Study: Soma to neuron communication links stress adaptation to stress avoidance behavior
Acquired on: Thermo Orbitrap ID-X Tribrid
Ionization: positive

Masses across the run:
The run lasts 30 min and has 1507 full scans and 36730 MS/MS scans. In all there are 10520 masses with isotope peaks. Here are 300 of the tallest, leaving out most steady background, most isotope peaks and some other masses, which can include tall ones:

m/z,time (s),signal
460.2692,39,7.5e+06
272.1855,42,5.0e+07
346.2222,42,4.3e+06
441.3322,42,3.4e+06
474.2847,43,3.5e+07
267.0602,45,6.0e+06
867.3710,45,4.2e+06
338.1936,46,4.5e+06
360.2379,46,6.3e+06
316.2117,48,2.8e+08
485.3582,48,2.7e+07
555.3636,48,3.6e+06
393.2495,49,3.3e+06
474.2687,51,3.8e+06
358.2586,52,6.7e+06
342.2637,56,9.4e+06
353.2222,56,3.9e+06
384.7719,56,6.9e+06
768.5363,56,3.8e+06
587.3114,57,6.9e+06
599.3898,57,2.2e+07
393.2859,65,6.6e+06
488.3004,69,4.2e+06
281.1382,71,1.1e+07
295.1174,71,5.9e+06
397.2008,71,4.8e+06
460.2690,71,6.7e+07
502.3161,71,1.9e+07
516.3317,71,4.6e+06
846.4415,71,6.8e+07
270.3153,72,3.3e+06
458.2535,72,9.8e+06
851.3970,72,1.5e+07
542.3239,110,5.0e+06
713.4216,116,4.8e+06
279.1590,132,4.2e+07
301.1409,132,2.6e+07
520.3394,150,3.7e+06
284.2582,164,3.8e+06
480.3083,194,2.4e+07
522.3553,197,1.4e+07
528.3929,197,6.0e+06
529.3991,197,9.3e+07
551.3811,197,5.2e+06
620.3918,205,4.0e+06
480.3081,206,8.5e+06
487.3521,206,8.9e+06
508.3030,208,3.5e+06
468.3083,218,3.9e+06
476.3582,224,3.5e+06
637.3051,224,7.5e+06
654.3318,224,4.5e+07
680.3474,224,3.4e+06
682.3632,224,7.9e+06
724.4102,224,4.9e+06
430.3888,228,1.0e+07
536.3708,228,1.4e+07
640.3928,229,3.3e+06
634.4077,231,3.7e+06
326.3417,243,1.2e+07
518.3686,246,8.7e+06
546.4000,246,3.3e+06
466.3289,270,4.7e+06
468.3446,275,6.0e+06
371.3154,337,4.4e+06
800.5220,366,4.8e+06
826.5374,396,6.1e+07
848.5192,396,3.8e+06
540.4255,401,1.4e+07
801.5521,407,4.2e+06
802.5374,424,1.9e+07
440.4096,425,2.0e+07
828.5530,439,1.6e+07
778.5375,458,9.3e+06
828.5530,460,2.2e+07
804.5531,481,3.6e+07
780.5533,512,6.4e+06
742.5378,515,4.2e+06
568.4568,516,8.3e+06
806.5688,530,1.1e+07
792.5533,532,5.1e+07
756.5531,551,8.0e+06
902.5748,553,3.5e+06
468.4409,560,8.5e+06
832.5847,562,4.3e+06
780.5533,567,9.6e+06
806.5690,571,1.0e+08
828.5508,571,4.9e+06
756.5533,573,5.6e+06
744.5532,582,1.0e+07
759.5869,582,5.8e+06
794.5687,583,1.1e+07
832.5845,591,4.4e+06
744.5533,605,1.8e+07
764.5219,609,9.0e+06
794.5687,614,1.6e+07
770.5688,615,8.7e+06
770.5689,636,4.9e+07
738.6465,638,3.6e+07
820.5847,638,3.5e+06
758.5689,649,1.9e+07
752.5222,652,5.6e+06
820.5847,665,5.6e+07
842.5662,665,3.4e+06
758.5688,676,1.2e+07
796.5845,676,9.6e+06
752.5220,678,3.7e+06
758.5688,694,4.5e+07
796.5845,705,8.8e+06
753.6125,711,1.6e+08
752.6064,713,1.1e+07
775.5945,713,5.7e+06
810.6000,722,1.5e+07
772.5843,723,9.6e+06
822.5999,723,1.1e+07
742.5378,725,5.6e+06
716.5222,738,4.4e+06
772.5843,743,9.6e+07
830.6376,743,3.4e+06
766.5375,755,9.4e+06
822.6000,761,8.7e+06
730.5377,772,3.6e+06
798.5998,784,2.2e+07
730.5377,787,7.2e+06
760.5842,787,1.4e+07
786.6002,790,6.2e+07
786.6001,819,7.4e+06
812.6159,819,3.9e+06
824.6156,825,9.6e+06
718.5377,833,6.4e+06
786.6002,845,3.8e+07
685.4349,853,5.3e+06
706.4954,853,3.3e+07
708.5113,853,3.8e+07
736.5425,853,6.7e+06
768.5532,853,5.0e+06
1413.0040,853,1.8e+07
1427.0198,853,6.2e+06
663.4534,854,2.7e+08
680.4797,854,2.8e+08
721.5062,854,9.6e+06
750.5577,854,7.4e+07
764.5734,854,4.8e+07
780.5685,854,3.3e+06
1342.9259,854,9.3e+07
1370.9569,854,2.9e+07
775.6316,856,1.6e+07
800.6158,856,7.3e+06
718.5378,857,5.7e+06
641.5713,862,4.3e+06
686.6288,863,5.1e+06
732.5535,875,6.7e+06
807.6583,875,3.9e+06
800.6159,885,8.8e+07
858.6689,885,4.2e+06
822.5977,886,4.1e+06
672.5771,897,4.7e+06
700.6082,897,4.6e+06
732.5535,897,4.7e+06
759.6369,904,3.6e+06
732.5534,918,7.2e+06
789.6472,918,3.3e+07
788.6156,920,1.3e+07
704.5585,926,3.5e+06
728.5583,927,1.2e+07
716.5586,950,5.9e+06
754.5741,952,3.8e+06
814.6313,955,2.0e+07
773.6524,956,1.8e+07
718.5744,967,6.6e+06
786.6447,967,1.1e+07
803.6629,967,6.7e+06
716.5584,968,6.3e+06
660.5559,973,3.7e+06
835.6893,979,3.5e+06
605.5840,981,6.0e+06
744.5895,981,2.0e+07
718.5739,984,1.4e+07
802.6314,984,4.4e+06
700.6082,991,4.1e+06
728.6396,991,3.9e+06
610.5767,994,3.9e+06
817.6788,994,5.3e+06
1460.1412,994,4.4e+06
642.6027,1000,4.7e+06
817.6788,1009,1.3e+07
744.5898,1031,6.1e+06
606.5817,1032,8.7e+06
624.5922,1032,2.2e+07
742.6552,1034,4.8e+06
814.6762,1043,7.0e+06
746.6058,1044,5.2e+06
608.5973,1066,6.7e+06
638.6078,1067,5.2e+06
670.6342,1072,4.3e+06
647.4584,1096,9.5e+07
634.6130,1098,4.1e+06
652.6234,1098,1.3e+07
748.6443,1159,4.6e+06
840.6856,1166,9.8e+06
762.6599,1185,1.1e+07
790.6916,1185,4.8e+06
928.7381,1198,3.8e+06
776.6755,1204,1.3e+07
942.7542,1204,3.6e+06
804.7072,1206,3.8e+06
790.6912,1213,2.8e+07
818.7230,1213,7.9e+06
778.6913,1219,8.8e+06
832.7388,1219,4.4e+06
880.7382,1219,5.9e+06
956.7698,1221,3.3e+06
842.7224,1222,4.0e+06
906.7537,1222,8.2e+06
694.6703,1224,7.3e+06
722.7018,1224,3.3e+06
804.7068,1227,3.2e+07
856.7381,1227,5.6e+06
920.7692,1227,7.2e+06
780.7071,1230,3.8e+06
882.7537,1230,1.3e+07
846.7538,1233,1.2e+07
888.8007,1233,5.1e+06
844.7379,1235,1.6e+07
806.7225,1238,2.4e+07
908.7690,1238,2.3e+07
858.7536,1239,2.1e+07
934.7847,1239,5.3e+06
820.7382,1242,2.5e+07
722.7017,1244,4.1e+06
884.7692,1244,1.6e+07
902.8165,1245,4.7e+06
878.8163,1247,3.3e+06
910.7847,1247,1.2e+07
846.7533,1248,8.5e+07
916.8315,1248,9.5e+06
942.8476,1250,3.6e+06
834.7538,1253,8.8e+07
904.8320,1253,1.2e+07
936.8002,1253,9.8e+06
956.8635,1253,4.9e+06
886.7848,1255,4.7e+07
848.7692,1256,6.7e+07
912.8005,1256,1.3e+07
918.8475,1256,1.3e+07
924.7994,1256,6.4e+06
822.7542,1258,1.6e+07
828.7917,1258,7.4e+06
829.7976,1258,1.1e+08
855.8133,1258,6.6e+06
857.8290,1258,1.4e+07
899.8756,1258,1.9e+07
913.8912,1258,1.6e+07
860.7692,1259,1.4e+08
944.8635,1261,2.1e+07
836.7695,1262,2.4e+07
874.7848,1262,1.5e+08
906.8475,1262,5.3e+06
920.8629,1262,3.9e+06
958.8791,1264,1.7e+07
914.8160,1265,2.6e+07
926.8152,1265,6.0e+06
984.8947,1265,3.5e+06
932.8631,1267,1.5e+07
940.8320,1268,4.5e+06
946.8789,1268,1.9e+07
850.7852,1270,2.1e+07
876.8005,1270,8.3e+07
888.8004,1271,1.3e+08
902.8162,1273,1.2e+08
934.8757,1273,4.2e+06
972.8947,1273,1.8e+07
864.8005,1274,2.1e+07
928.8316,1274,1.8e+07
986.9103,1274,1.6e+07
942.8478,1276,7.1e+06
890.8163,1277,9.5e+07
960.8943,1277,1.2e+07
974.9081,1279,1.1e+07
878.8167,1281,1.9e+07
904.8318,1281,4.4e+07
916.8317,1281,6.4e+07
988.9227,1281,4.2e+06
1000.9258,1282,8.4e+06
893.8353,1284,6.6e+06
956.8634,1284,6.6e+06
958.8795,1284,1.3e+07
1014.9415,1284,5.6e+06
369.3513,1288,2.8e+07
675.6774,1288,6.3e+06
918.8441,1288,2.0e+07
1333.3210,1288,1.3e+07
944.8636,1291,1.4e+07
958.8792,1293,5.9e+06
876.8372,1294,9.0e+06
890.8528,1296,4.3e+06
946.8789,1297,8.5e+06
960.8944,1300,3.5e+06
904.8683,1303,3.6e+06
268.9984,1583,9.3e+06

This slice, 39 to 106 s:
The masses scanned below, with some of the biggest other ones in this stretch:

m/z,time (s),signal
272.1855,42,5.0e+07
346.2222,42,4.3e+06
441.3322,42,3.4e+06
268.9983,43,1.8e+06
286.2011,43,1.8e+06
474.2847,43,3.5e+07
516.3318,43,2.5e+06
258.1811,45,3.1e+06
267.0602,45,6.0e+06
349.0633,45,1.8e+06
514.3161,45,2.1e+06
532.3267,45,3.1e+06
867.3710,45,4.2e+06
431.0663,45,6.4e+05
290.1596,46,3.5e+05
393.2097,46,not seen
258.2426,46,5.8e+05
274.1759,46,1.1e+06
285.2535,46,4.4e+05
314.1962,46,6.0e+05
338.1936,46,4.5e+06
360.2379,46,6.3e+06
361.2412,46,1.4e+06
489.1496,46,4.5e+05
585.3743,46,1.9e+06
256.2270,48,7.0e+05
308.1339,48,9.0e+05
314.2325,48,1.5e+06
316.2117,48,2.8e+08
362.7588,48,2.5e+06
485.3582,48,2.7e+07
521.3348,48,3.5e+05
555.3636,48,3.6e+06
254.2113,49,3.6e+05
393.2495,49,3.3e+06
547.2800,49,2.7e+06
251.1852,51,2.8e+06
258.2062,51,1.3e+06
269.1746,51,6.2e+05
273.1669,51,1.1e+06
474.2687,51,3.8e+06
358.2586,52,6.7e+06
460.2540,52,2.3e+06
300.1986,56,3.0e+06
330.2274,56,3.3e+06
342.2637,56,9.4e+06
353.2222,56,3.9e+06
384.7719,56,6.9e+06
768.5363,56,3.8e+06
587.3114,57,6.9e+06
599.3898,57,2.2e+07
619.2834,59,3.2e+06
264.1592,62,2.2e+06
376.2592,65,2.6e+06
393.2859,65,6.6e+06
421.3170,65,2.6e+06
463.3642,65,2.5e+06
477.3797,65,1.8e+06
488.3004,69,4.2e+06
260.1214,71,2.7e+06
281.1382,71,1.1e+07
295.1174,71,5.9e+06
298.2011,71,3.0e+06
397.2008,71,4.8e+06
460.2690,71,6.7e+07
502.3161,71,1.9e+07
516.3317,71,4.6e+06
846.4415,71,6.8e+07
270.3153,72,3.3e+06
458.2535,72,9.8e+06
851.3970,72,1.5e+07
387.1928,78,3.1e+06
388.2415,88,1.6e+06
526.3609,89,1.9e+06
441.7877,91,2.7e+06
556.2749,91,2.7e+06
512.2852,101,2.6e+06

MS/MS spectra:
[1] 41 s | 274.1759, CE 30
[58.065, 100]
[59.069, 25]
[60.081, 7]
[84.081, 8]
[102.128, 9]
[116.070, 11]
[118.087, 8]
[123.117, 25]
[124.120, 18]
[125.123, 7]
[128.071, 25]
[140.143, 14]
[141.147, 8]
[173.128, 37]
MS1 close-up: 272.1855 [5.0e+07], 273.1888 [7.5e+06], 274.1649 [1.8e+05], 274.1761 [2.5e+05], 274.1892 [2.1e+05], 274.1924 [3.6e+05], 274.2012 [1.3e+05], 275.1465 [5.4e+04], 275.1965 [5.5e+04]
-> Best ion formula, uncertain: C12H24N3O4+. This scan alone may not settle the call. Estimated probability 0.79. The spectrum may be mixed.
Annotated peaks:
- 173.128 C8H17N2O2+
- 140.143 C9H18N+
- 128.071 C6H10NO2+
- 123.117 C9H15+
- 118.087 C5H12NO2+
- 116.070 C5H10NO2+
- 102.128 C6H16N+
- 84.081 C5H10N+
- 60.081 C3H10N+
- 58.065 C3H8N+

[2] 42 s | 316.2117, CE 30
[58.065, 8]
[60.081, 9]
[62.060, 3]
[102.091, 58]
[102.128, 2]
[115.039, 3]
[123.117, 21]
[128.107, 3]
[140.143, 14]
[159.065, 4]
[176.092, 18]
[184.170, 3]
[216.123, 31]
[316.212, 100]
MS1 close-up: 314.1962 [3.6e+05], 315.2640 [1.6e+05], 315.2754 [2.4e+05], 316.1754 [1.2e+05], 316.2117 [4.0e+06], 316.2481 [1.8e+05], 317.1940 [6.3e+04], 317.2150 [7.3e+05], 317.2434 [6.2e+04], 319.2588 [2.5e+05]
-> [M+H]+ of C16H29NO5; a weak lead is COC(=O)CCC(=O)OCCN1C(C)(C)CC(O)CC1(C)C or something close to it. Estimated probability 0.52.
Possible structures for C16H29NO5 [M+H]+ (probability):
- COC(=O)CCC(=O)OCCN1C(C)(C)CC(O)CC1(C)C 0.33
- C=C(CC(=O)OC)OOCCN1C(C)(C)CC(O)CC1(C)C 0.13
- CC1(C)CC(O)CC(C)(C)N1CCOC(=O)CCCC(=O)O (in silico) 0.04
- something else 0.50
Annotated peaks:
- 316.212 C16H30NO5+ (precursor)
- 216.123 C10H18NO4+
- 184.170 C11H22NO+
- 176.092 C7H14NO4+
- 159.065 C7H11O4+
- 140.143 C9H18N+
- 128.107 C7H14NO+
- 123.117 C9H15+
- 115.039 C5H7O3+
- 102.091 C5H12NO+
- 62.060 C2H8NO+
- 60.081 C3H10N+
- 58.065 C3H8N+

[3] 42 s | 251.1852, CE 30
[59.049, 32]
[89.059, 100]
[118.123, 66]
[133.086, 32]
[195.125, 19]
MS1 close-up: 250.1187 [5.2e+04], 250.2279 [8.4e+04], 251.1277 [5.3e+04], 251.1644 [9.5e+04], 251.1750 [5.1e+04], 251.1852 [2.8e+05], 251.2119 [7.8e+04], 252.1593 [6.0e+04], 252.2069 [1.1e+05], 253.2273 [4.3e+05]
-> C12H27O5+; most likely C12H26O5 as [M+H]+. No structure assigned. Estimated probability 0.82. The spectrum may be mixed.
Annotated peaks:
- 133.086 C6H13O3+
- 89.059 C4H9O2+
- 59.049 C3H7O+

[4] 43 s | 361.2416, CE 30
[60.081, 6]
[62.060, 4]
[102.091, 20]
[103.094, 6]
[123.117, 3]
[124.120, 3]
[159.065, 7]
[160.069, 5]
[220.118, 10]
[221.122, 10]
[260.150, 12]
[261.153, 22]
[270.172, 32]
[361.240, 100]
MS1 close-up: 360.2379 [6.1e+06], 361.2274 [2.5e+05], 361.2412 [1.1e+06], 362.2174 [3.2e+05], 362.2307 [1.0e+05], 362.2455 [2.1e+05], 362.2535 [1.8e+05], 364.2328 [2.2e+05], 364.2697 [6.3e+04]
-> The ion is C18H34NO6+. The selected precursor is its M+1 isotope peak.

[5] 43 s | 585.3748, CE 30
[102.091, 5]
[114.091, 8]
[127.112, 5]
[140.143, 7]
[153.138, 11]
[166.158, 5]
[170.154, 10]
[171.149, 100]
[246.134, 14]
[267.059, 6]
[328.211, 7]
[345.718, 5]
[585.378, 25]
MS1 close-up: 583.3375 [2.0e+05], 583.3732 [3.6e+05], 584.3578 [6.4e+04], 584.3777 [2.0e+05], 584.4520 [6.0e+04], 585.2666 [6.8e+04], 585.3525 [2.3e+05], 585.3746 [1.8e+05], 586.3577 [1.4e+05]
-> By mass alone: 171.149 C9H19N2O+, 153.138 C9H17N2+, 140.143 C9H18N+, 127.112 C8H15O+, 114.091 C6H12NO+. Candidate ion formulas, none certain: C30H53N2O9+ 0.23. The spectrum may be mixed.

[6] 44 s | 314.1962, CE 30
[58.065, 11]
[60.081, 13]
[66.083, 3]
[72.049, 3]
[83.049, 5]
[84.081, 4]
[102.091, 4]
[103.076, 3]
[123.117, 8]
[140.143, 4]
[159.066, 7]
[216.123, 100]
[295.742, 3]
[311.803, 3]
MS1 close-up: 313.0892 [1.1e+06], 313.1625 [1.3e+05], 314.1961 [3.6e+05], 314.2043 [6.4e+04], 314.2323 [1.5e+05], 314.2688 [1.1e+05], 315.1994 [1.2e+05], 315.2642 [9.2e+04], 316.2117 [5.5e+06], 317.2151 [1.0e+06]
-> Best ion formula, uncertain: C16H28NO5+. Estimated probability 0.90.
Annotated peaks:
- 216.123 C10H18NO4+
- 159.066 C7H11O4+
- 140.143 C9H18N+
- 123.117 C9H15+
- 84.081 C5H10N+
- 83.049 C5H7O+
- 60.081 C3H10N+
- 58.065 C3H8N+

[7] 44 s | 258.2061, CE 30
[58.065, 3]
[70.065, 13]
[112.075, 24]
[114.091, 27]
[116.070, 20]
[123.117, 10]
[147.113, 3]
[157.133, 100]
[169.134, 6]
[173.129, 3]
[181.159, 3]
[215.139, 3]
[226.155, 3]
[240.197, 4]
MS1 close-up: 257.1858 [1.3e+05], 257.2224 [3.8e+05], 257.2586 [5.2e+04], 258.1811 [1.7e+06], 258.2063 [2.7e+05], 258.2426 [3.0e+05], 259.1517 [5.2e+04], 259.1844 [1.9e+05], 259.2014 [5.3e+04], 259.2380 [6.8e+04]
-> The ion is C14H28NO3+. This scan alone may not settle the call. The spectrum may be mixed.

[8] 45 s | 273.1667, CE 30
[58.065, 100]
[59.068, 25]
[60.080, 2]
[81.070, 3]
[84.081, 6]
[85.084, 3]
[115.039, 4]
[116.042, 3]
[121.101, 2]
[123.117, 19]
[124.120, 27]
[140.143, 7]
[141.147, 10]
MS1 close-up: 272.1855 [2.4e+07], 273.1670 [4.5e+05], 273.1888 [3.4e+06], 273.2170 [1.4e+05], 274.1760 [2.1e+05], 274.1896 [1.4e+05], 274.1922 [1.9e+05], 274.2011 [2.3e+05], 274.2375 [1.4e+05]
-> Elutes with scan 3, and the two masses fit one molecule, C12H26O5, as [M+H]+ there and [M+Na]+ here. So this ion is probably C12H26NaO5+.

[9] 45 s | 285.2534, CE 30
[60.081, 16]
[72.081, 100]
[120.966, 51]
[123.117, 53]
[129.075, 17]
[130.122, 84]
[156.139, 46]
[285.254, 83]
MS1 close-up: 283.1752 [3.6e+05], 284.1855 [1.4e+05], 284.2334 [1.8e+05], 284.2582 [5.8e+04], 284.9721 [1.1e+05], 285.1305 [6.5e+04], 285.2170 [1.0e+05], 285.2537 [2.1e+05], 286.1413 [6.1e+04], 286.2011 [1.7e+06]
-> Best ion formula, uncertain: C16H33N2O2+. Another ion of the same compound would help confirm this. Estimated probability 0.82. The spectrum may be mixed.
Annotated peaks:
- 285.254 C16H33N2O2+ (precursor)
- 156.139 C9H18NO+
- 130.122 C7H16NO+
- 123.117 C9H15+
- 72.081 C4H10N+
- 60.081 C3H10N+

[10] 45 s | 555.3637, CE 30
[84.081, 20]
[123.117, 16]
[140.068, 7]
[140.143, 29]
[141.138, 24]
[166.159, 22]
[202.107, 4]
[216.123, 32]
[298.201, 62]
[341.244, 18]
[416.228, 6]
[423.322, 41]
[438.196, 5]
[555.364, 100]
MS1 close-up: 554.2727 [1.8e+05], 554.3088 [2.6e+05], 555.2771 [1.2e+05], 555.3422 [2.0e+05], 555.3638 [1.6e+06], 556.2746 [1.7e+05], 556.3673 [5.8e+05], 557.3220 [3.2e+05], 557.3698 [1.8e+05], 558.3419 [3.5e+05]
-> C29H51N2O8+; most likely C29H50N2O8 as [M+H]+. No structure assigned. This scan alone may not settle the call. Estimated probability 0.83.
Annotated peaks:
- 555.364 C29H51N2O8+ (precursor)
- 423.322 C24H43N2O4+
- 341.244 C18H33N2O4+
- 298.201 C16H28NO4+
- 216.123 C10H18NO4+
- 202.107 C9H16NO4+
- 166.159 C11H20N+
- 141.138 C8H17N2+
- 140.143 C9H18N+
- 123.117 C9H15+
- 84.081 C5H10N+

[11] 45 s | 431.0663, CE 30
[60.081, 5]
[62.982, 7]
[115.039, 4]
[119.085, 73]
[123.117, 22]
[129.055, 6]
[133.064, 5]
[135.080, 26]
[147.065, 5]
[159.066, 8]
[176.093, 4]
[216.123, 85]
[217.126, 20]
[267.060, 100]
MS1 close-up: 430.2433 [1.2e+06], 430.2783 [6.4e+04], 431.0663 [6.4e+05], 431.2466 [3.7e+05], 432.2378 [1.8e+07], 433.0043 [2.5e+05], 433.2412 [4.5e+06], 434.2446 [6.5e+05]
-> By mass alone: 147.065 C6H11O4+, 135.080 C9H11O+, 123.117 C9H15+, 119.085 C9H11+.

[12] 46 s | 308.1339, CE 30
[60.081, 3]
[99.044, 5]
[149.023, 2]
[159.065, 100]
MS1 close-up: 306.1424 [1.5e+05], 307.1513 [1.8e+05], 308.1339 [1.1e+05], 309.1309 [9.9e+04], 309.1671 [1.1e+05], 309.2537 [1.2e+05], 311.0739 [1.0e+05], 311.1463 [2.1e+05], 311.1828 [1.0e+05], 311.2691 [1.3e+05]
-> The ion is C12H22NO8+. Estimated probability 0.99.
Annotated peaks:
- 159.065 C7H11O4+
- 99.044 C5H7O2+

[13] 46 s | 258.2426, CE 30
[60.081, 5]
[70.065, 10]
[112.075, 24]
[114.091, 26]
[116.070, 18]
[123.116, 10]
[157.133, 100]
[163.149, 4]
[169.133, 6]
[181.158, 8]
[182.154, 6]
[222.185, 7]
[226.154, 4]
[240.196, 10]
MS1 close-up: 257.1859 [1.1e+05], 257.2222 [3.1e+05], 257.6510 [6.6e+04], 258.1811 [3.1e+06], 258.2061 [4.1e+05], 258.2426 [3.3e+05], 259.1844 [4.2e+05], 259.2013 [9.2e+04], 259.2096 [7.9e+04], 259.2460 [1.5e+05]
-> By mass alone: 116.070 C5H10NO2+, 114.091 C6H12NO+, 70.065 C4H8N+, 60.081 C3H10N+. The spectrum may be mixed.

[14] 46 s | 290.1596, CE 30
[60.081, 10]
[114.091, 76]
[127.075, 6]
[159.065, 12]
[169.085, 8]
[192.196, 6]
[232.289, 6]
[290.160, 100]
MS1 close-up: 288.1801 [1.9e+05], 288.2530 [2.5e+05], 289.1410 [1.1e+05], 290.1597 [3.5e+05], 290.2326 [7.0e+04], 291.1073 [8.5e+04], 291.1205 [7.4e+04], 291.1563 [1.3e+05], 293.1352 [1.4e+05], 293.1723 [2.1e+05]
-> Best ion formula, uncertain: C13H24NO6+. Estimated probability 0.69.
Annotated peaks:
- 290.160 C13H24NO6+ (precursor)
- 169.085 C9H13O3+
- 159.065 C7H11O4+
- 127.075 C7H11O2+
- 114.091 C6H12NO+
- 60.081 C3H10N+

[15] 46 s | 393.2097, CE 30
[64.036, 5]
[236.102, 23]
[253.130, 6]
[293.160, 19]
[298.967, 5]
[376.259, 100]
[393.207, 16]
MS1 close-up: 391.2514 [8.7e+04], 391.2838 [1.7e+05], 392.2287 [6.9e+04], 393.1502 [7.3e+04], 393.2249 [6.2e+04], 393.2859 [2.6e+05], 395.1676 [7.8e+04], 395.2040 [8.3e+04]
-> Best ion formula, uncertain: C16H34NaO9+. Another ion of the same compound would help confirm this. Some main peaks are unassigned, so the spectrum may be mixed.

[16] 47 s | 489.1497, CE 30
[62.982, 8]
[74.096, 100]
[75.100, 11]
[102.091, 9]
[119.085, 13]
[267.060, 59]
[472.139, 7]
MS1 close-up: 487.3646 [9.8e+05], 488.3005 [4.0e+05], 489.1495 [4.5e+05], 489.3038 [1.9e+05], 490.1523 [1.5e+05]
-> By mass alone: 119.085 C9H11+, 102.091 C5H12NO+, 74.096 C4H12N+.

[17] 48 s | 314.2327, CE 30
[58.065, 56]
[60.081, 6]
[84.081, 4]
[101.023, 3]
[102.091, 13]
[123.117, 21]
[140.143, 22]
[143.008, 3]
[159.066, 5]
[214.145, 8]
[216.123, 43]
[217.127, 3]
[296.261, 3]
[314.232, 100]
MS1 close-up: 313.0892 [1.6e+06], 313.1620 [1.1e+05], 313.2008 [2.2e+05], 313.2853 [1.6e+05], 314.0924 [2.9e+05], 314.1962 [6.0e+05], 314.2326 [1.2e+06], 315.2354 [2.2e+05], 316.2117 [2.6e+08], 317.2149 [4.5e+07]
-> The ion is C17H32NO4+. Estimated probability 1.00.
Annotated peaks:
- 314.232 C17H32NO4+ (precursor)
- 216.123 C10H18NO4+
- 159.066 C7H11O4+
- 140.143 C9H18N+
- 123.117 C9H15+
- 102.091 C5H12NO+
- 101.023 C4H5O3+
- 84.081 C5H10N+
- 60.081 C3H10N+
- 58.065 C3H8N+

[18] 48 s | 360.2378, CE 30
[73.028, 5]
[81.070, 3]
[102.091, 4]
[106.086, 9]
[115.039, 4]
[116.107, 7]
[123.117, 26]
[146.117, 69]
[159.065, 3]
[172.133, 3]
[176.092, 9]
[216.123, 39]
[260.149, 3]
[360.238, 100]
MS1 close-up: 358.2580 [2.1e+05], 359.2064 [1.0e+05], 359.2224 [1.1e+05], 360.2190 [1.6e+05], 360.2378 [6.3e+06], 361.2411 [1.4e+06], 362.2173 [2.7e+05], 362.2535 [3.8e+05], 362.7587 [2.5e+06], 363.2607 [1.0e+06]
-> C18H34NO6+; most likely C18H33NO6 as [M+H]+. No structure assigned. Estimated probability 0.87.
Possible structures for C18H33NO6 [M+H]+ (probability):
- COC(=O)CCC(=O)OC1CC(C)(C)N(OCC(C)(C)O)C(C)(C)C1 0.34
- CC(C)(O)CON1C(C)(C)CC(OC(=O)CCCC(=O)O)CC1(C)C 0.11
- something else 0.55
Annotated peaks:
- 360.238 C18H34NO6+ (precursor)
- 260.149 C12H22NO5+
- 216.123 C10H18NO4+
- 176.092 C7H14NO4+
- 172.133 C9H18NO2+
- 159.065 C7H11O4+
- 146.117 C7H16NO2+
- 123.117 C9H15+
- 116.107 C6H14NO+
- 115.039 C5H7O3+
- 106.086 C4H12NO2+
- 102.091 C5H12NO+
- 73.028 C3H5O2+

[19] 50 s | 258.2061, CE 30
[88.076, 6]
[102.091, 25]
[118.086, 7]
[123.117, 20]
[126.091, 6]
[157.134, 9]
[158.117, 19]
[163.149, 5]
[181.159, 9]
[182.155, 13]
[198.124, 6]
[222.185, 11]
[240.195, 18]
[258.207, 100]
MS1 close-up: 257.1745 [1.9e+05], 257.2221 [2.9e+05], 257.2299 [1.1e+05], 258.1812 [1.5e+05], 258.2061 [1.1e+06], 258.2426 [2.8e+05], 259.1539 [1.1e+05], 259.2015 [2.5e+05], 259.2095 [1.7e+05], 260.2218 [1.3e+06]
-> C14H28NO3+; most likely C14H27NO3 as [M+H]+. No structure assigned. Estimated probability 0.75.
Annotated peaks:
- 258.207 C14H28NO3+ (precursor)
- 240.195 C14H26NO2+
- 222.185 C14H24NO+
- 181.159 C12H21O+
- 163.149 C12H19+
- 158.117 C8H16NO2+
- 126.091 C7H12NO+
- 123.117 C9H15+
- 118.086 C5H12NO2+
- 102.091 C5H12NO+
- 88.076 C4H10NO+

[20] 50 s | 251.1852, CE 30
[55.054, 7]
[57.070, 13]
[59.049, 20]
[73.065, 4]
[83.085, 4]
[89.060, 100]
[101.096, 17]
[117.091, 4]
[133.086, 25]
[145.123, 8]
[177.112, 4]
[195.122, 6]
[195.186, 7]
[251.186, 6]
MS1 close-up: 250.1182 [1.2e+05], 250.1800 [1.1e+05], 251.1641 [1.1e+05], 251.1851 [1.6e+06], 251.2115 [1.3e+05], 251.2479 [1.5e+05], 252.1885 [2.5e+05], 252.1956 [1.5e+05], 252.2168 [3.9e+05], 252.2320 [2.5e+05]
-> Level 2: Tetraethyleneglycol monobutyl ether | C12H26O5 | [M+H]+ | CCCCOCCOCCOCCOCCO.
Annotated peaks:
- 251.186 C12H27O5+ (precursor)
- 195.122 C8H19O5+ (*OCCOCCOCCOCCO)
- 177.112 C8H17O4+ (*CCOCCOCCOCCO)
- 145.123 C8H17O2+ (*CCOCCOCCCC)
- 133.086 C6H13O3+ (*CCOCCOCCO)
- 117.091 C6H13O2+ (*OCCOCCCC)
- 101.096 C6H13O+ (*CCOCCCC)
- 89.060 C4H9O2+ (*CCOCCO)
- 83.085 C6H11+
- 73.065 C4H9O+ (*OCCCC)
- 59.049 C3H7O+
- 57.070 C4H9+ (*CCCC)
- 55.054 C4H7+

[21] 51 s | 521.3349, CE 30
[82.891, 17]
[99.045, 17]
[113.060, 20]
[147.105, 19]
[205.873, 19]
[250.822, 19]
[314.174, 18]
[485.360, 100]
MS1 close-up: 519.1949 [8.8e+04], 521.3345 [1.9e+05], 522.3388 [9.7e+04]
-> Best ion formula, uncertain: C22H50NO12+. The selected precursor is its M+1 isotope peak.

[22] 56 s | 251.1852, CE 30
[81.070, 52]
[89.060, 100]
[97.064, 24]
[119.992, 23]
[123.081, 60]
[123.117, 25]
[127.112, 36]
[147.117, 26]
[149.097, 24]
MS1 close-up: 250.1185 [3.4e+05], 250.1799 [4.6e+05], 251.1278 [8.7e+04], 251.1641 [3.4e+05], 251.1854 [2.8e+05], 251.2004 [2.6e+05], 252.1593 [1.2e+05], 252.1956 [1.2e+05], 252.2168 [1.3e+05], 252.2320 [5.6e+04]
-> Best ion formula, uncertain: C12H27O5+. Estimated probability 0.75. The spectrum may be mixed.
Annotated peaks:
- 147.117 C11H15+
- 127.112 C8H15O+
- 123.117 C9H15+
- 123.081 C8H11O+
- 97.064 C6H9O+
- 89.060 C4H9O2+
- 81.070 C6H9+

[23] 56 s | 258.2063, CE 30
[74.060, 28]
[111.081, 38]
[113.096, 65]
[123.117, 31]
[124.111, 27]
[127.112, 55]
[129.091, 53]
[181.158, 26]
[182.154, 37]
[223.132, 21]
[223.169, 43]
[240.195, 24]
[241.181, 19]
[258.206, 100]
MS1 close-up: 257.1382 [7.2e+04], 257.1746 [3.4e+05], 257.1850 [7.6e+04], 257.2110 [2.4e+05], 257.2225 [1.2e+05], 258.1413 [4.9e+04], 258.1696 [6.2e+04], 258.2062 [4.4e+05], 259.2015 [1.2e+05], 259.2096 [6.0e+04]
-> The ion is C14H28NO3+. Estimated probability 0.92.
Annotated peaks:
- 258.206 C14H28NO3+ (precursor)
- 240.195 C14H26NO2+
- 223.169 C14H23O2+
- 182.154 C11H20NO+
- 181.158 C12H21O+
- 129.091 C7H13O2+
- 127.112 C8H15O+
- 124.111 C8H14N+
- 123.117 C9H15+
- 113.096 C7H13O+
- 111.081 C7H11O+
- 74.060 C3H8NO+

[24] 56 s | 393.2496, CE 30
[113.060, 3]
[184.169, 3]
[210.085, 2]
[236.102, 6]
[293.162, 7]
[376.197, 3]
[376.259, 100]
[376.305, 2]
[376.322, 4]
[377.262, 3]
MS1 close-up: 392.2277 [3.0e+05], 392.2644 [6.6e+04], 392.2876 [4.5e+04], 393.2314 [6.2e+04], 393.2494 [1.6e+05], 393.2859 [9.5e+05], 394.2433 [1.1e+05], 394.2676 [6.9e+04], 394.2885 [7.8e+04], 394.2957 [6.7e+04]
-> The ion is C20H33N4O4+. This scan alone may not settle the call. Some main peaks are unassigned, so the spectrum may be mixed. The spectrum may be mixed.

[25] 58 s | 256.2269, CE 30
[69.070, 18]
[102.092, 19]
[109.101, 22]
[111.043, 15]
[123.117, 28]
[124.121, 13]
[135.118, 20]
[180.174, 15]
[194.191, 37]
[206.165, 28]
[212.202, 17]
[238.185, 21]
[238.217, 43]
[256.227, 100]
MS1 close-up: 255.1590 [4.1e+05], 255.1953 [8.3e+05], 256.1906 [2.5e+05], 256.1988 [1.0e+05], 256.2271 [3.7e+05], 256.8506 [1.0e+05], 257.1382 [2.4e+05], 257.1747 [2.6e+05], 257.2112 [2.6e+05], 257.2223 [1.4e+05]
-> The ion is C15H30NO2+. Estimated probability 0.99.
Annotated peaks:
- 256.227 C15H30NO2+ (precursor)
- 238.217 C15H28NO+
- 206.165 C14H22O+•
- 194.191 C13H24N+
- 180.174 C12H22N+
- 123.117 C9H15+
- 111.043 C6H7O2+
- 109.101 C8H13+
- 69.070 C5H9+

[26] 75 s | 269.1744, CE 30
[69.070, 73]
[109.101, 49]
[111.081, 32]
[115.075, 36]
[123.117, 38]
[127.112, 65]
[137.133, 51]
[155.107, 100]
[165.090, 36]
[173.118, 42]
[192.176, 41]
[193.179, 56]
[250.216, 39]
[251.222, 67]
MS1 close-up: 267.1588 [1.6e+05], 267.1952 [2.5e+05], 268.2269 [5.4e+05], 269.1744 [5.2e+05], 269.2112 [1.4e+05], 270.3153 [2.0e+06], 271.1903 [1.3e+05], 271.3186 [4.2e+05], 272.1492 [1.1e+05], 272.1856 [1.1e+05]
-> The ion is C15H25O4+. Estimated probability 0.93.
Annotated peaks:
- 173.118 C9H17O3+
- 165.090 C10H13O2+
- 155.107 C9H15O2+
- 137.133 C10H17+
- 127.112 C8H15O+
- 123.117 C9H15+
- 115.075 C6H11O2+
- 111.081 C7H11O+
- 109.101 C8H13+
- 69.070 C5H9+

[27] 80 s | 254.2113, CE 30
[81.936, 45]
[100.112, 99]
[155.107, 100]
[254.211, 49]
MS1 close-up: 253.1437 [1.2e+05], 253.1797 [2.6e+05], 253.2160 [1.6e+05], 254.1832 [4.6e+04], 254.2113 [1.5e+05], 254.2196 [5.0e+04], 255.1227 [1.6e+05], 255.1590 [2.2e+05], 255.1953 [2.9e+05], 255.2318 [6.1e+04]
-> Best ion formula, uncertain: C15H28NO2+. The spectrum may be mixed.

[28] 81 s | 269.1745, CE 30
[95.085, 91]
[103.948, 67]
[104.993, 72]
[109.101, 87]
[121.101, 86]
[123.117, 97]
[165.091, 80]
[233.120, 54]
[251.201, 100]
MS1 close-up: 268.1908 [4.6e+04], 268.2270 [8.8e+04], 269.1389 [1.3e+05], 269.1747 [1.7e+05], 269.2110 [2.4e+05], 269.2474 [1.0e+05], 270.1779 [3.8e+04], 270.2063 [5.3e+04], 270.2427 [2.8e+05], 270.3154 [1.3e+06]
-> The ion is C15H25O4+. This scan alone may not settle the call. Estimated probability 0.90. The spectrum may be mixed.
Annotated peaks:
- 165.091 C10H13O2+
- 123.117 C9H15+
- 121.101 C9H13+
- 109.101 C8H13+
- 95.085 C7H11+

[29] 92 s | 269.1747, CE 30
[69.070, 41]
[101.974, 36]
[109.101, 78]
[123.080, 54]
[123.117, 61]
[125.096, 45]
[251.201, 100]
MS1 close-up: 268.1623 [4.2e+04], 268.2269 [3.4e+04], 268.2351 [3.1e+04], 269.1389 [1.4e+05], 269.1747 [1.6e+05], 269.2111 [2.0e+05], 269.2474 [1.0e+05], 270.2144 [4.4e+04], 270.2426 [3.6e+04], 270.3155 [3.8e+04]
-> The ion is C15H25O4+. Estimated probability 0.92. The spectrum may be mixed.
Annotated peaks:
- 125.096 C8H13O+
- 123.117 C9H15+
- 123.080 C8H11O+
- 109.101 C8H13+
- 69.070 C5H9+

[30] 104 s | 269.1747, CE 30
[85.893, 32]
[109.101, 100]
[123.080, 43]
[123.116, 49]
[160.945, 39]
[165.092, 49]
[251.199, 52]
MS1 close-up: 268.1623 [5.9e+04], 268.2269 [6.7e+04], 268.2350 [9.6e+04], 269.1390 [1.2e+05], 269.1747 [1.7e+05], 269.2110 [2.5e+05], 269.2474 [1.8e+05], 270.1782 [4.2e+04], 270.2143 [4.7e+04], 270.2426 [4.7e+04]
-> The ion is C15H25O4+. This scan alone may not settle the call. Estimated probability 0.96. The spectrum may be mixed.
Annotated peaks:
- 165.092 C10H13O2+
- 123.116 C9H15+
- 123.080 C8H11O+
- 109.101 C8H13+

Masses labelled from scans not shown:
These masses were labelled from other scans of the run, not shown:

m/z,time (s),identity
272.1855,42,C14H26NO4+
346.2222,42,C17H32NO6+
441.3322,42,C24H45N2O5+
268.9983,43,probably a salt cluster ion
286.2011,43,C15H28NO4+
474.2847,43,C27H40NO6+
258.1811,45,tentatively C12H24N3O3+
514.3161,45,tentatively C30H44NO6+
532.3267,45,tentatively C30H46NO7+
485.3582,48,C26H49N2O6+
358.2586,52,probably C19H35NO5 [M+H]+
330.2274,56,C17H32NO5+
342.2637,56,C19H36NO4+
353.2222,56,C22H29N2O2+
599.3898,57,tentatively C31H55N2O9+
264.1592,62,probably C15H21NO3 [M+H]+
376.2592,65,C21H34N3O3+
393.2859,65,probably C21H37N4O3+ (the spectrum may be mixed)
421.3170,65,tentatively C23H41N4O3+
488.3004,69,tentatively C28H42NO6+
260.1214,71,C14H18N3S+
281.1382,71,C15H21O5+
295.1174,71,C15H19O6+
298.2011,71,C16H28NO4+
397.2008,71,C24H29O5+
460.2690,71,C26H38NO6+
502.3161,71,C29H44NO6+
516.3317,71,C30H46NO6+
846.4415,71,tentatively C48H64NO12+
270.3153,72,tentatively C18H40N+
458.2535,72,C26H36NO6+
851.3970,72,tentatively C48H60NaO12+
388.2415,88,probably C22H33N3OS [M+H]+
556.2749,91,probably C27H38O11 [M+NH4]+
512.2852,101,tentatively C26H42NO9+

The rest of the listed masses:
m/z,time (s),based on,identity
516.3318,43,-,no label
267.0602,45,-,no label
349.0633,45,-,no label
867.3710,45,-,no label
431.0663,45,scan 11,no label
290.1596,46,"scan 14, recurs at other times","tentatively C13H24NO6+ (perhaps background, or a peak's tail)"
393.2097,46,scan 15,"tentatively C16H34NaO9+ (the spectrum may be mixed) (not in the survey scan, so doubtful)"
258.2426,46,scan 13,no label
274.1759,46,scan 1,tentatively C12H24N3O4+ (the spectrum may be mixed)
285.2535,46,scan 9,tentatively C16H33N2O2+ (the spectrum may be mixed)
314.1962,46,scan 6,tentatively C16H28NO5+
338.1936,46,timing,"probably [M+Na]+ of the molecule that gives 316.2117 (tentatively COC(=O)CCC(=O)OCCN1C(C)(C)CC(O)CC1(C)C or an isomer), usually a lab contaminant"
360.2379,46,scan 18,probably C18H33NO6 [M+H]+
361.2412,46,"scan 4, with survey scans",probably an isotope peak of 360.2379
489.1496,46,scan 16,no label
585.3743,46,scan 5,no label
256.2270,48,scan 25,C15H30NO2+
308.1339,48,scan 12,C12H22NO8+
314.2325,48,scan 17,C17H32NO4+
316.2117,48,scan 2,"tentatively COC(=O)CCC(=O)OCCN1C(C)(C)CC(O)CC1(C)C or an isomer, C16H29NO5 [M+H]+, usually a lab contaminant"
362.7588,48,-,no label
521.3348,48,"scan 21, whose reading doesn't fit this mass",no label
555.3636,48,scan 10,probably C29H50N2O8 [M+H]+
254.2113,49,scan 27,tentatively C15H28NO2+ (the spectrum may be mixed)
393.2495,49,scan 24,probably C20H33N4O4+ (the spectrum may be mixed)
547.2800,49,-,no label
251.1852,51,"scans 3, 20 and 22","putatively Tetraethyleneglycol monobutyl ether, C12H26O5 [M+H]+, usually a lab contaminant"
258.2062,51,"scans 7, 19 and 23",probably C14H27NO3 [M+H]+
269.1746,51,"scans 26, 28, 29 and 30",C15H25O4+
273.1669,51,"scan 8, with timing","probably [M+Na]+ of the molecule that gives 251.1852 (putatively Tetraethyleneglycol monobutyl ether), usually a lab contaminant"
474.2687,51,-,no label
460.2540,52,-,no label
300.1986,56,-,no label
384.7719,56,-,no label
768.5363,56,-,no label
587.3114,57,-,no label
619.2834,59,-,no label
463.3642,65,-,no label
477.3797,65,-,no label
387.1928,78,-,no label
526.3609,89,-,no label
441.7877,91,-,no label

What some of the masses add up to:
- At 48 s, 2 masses probably come from one molecule, tentatively COC(=O)CCC(=O)OCCN1C(C)(C)CC(O)CC1(C)C or an isomer (C16H29NO5), usually a lab contaminant: 316.2117 [M+H]+ and 338.1936 [M+Na]+.
- At 51 s, 2 masses probably come from one molecule, putatively Tetraethyleneglycol monobutyl ether (C12H26O5), usually a lab contaminant: 251.1852 [M+H]+ and 273.1669 [M+Na]+.